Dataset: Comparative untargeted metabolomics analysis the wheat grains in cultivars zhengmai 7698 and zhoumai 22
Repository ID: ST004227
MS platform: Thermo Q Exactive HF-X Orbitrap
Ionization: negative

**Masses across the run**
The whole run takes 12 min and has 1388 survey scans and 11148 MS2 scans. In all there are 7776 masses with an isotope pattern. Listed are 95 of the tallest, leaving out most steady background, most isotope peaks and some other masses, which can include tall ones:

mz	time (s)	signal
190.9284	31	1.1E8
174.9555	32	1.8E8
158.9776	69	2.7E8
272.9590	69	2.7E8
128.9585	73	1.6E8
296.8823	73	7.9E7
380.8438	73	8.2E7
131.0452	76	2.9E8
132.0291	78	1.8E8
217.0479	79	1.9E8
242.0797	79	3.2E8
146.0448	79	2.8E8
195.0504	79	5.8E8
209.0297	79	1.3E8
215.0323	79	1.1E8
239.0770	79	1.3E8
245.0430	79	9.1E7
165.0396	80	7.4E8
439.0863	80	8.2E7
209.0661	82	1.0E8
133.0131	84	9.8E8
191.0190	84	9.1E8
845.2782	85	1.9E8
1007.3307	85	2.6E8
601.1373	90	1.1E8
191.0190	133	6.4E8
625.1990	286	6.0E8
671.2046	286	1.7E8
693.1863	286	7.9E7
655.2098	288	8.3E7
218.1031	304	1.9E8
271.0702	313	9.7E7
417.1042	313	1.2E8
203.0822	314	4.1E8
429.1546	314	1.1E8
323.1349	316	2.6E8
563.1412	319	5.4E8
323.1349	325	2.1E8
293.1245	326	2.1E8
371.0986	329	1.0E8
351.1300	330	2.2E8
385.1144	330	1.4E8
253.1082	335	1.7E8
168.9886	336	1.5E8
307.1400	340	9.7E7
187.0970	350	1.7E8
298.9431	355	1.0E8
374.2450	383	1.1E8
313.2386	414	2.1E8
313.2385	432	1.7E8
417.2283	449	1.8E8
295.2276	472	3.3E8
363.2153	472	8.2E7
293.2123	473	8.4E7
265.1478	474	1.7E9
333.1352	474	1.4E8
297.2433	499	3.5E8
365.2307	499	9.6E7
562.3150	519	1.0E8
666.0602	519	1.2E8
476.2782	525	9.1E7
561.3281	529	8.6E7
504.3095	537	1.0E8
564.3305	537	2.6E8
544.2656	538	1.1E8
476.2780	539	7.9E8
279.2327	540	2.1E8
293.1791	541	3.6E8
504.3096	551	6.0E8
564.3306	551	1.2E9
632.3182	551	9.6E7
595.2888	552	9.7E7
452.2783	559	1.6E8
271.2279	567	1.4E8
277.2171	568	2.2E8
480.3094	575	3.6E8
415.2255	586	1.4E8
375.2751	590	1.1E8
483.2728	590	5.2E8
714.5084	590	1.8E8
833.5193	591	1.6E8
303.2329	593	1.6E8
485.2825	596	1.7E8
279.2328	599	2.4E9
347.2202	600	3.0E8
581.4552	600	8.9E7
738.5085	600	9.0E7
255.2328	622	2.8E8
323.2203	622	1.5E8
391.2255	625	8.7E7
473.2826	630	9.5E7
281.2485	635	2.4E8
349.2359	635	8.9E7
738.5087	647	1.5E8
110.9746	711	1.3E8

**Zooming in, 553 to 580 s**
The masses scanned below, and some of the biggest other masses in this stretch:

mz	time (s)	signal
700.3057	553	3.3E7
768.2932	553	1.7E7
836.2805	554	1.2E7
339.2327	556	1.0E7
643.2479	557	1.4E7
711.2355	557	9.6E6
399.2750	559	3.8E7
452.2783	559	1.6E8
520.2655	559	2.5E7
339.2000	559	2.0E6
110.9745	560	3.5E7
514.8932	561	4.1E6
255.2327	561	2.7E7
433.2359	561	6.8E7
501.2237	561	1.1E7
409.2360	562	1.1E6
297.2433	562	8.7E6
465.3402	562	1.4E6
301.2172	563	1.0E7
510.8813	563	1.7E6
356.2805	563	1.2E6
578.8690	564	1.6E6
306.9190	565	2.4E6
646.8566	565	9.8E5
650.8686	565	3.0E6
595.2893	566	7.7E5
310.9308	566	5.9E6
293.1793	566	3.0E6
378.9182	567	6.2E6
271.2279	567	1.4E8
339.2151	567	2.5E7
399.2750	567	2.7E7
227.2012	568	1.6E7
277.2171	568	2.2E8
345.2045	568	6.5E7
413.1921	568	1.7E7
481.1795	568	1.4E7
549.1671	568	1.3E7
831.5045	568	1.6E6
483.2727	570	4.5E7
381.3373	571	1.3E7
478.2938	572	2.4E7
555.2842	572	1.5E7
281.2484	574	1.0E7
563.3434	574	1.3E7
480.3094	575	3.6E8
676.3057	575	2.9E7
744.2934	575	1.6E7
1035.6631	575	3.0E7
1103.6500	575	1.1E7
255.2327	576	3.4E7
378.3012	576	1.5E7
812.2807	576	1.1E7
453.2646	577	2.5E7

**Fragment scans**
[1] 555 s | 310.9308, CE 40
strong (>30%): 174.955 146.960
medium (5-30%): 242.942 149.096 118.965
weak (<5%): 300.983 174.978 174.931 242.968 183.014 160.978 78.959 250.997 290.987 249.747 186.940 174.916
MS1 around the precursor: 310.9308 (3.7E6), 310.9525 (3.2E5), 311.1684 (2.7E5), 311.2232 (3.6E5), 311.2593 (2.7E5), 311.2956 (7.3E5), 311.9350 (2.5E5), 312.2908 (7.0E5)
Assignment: Reads as inorganic or metal-containing ion.

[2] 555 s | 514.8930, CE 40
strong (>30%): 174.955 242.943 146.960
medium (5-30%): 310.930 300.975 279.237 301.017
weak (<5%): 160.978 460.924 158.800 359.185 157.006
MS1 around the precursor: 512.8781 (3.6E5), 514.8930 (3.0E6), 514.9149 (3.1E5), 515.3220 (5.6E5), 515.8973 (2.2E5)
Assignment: Reads as inorganic or metal-containing ion. A better scan would help confirm this.

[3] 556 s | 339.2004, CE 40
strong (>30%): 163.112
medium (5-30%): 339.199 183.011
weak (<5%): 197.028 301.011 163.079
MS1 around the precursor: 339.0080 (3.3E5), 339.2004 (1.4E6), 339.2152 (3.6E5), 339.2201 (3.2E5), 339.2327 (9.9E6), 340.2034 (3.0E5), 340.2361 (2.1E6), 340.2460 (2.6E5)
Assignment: C19H31O3S-; most likely C19H32O3S as [M-H]-. No structure assigned. Class: Benzene and substituted derivatives. The spectrum may be mixed.
Structure candidates for C19H32O3S [M-H]-, most likely first:
  4-tridecylbenzenesulfonic acid, CCCCCCCCCCCCCc1ccc(S(=O)(=O)O)cc1 6%
  4-tridecan-3-ylbenzenesulfonic acid, CCCCCCCCCCC(CC)c1ccc(S(=O)(=O)O)cc1 4%
  2-tridecylbenzenesulfonic acid, CCCCCCCCCCCCCc1ccccc1S(=O)(=O)O 3%
  something else 87%
Annotated peaks:
  339.199 C19H31O3S- (precursor)
  183.011 C8H7O3S-
  163.112 C11H15O-

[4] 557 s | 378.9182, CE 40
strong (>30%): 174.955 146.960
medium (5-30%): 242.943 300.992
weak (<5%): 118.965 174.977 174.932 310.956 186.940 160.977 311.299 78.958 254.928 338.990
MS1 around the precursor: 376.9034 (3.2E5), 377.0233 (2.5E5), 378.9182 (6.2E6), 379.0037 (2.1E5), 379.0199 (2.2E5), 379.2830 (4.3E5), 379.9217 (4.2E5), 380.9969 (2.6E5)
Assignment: Reads as inorganic or metal-containing ion.

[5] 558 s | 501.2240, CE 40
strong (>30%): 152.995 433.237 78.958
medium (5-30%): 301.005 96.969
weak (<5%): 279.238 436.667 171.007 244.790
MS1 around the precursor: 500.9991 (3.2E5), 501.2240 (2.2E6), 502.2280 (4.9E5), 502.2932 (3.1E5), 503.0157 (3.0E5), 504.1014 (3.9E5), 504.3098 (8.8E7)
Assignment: Probably LPA 18:2, C21H39O7P, as [M-H+HCOONa]-. Another ion of the same compound would help confirm this.
Annotated peaks:
  96.969 H2O4P-
  78.958 O3P-

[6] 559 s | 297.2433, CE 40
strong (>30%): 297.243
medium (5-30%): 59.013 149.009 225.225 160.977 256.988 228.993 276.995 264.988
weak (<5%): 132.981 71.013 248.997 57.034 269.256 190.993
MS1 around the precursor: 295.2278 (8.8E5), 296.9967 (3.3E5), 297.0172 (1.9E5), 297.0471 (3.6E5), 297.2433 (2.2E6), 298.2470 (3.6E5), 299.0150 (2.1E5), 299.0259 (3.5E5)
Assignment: Composition C18H33O3-; not identified further.

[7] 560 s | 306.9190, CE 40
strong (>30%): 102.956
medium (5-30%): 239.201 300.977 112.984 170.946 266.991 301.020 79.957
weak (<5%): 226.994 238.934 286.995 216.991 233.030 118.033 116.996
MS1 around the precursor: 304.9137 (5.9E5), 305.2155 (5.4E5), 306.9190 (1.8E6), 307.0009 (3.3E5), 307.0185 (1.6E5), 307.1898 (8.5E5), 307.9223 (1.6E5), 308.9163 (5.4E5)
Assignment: Likely salt cluster ion: C4H4O8ClNa4-.

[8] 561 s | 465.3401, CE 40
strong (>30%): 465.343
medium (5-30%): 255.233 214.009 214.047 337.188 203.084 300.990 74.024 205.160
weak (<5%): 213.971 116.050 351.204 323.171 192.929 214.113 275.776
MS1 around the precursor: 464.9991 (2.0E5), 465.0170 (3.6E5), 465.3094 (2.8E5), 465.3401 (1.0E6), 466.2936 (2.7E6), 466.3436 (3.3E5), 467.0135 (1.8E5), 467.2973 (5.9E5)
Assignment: No annotation.

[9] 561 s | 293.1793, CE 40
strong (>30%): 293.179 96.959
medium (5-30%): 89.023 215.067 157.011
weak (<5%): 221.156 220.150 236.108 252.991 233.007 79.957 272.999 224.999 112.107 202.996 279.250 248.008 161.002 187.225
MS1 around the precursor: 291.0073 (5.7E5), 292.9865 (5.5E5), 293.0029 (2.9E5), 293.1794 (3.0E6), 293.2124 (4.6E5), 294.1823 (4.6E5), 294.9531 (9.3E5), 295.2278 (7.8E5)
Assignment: Tentative formulas, best first: C14H29O4S- 0.34.

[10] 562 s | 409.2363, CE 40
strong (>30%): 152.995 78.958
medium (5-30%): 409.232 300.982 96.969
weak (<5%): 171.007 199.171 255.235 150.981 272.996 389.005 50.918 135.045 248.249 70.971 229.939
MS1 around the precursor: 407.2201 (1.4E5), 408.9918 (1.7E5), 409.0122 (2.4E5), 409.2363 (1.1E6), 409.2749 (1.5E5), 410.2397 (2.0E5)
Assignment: Probably LPA 16:0, C19H39O7P, as [M-H]-.
Annotated peaks:
  409.232 C19H38O7P- (precursor)
  152.995 C3H6O5P-
  96.969 H2O4P-
  78.958 O3P-

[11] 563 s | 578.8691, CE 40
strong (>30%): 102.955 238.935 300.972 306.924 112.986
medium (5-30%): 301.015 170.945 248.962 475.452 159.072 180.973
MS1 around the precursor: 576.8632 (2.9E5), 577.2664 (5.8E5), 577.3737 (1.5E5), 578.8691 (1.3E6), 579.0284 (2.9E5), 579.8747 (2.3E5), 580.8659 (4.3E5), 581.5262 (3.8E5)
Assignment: Reads as inorganic or metal-containing ion.

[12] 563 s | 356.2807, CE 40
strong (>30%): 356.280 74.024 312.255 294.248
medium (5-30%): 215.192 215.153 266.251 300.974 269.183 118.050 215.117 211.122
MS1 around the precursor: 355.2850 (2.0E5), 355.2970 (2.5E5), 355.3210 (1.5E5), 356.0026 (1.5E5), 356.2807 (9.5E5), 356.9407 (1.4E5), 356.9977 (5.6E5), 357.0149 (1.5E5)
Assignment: Composition C20H38NO4-; not identified further. A better scan would help confirm this. The spectrum may be mixed.

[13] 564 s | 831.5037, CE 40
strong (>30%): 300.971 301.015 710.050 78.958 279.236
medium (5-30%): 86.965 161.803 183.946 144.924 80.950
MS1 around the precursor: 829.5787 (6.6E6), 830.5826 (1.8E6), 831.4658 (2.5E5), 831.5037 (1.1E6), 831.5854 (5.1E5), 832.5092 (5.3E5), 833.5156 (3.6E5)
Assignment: Tentative composition C43H76O13P-. Some main peaks are unassigned, so the spectrum may be mixed.

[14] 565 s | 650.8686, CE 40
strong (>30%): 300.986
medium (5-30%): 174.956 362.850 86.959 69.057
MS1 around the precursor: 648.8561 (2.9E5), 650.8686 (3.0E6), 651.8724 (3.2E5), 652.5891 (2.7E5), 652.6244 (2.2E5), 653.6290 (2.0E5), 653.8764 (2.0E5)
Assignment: Reads as inorganic or metal-containing ion.

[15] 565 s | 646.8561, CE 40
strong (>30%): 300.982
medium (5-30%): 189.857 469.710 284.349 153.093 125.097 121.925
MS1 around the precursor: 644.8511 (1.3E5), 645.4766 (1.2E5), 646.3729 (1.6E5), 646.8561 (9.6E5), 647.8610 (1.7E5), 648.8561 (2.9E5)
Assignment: Reads as inorganic or metal-containing ion.

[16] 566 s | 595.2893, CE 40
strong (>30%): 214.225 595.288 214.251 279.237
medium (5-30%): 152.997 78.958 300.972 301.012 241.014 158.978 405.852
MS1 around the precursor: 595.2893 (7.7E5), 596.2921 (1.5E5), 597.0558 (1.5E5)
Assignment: Tentative composition C27H48O12P-. Some main peaks are unassigned, so the spectrum may be mixed.

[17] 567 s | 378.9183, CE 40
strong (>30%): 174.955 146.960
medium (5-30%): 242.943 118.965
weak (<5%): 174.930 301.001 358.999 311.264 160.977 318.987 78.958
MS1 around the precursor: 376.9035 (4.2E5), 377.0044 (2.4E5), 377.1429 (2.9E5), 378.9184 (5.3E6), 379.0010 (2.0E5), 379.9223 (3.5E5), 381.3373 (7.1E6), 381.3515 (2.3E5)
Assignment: Reads as inorganic or metal-containing ion.

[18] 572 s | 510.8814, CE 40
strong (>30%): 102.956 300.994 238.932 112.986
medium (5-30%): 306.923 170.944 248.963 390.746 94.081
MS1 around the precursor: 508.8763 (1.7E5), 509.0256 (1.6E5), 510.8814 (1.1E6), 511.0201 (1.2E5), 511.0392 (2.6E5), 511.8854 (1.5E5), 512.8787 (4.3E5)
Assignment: Reads as inorganic or metal-containing ion.

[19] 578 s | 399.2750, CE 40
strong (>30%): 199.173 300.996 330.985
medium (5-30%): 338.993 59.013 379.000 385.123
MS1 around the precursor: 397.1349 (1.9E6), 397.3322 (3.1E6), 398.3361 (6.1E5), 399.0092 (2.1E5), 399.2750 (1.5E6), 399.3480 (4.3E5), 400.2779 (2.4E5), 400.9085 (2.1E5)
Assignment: Tentative composition C22H39O6-. A better scan would help confirm this.

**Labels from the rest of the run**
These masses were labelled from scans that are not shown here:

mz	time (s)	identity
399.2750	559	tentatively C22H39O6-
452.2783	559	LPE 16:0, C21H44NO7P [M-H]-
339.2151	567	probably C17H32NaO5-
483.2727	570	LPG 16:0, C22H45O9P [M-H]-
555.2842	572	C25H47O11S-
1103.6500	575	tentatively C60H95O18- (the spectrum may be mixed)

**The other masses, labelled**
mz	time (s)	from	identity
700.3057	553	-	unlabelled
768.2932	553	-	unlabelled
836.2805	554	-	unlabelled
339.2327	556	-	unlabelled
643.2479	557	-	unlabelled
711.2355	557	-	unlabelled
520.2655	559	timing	probably [M-H+HCOONa]- of the molecule that gives 452.2783 (LPE 16:0)
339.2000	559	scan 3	probably C19H32O3S [M-H]- (the spectrum may be mixed)
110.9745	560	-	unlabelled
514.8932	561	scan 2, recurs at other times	probably an inorganic or metal-containing ion (perhaps background, or a peak's tail)
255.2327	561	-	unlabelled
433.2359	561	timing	probably [M-H]- of the molecule that gives 501.2237 (likely LPA 18:2)
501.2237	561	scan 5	likely LPA 18:2, C21H39O7P [M-H+HCOONa]-
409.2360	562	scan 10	likely LPA 16:0, C19H39O7P [M-H]-
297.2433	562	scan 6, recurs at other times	probably C18H33O3- (perhaps background, or a peak's tail)
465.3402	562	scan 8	unlabelled
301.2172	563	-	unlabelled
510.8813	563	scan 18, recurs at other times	probably an inorganic or metal-containing ion (perhaps background, or a peak's tail)
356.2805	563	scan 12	probably C20H38NO4- (the spectrum may be mixed)
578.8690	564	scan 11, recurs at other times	probably an inorganic or metal-containing ion (perhaps background, or a peak's tail)
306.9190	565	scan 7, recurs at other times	probably a salt cluster ion (perhaps background, or a peak's tail)
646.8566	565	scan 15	probably an inorganic or metal-containing ion
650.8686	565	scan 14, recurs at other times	probably an inorganic or metal-containing ion (perhaps background, or a peak's tail)
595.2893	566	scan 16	tentatively C27H48O12P- (the spectrum may be mixed)
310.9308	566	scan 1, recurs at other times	probably an inorganic or metal-containing ion (perhaps background, or a peak's tail)
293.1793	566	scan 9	unlabelled
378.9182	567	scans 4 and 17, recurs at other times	probably an inorganic or metal-containing ion (perhaps background, or a peak's tail)
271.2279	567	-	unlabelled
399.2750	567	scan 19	tentatively C22H39O6-
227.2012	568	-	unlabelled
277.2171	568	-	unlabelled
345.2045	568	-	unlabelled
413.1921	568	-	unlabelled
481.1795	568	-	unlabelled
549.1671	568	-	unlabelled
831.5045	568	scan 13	tentatively C43H76O13P- (the spectrum may be mixed)
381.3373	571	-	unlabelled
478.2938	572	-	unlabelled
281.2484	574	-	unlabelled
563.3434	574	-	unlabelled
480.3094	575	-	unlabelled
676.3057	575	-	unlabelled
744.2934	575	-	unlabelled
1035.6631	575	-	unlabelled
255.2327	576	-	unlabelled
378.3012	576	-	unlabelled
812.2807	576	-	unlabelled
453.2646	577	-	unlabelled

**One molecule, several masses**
- At 559 s, 2 masses probably come from one molecule, LPE 16:0 (C21H44NO7P): 452.2783 [M-H]- and 520.2655 [M-H+HCOONa]-.
- At 561 s, 2 masses probably come from one molecule, likely LPA 18:2 (C21H39O7P): 501.2237 [M-H+HCOONa]- and 433.2359 [M-H]-.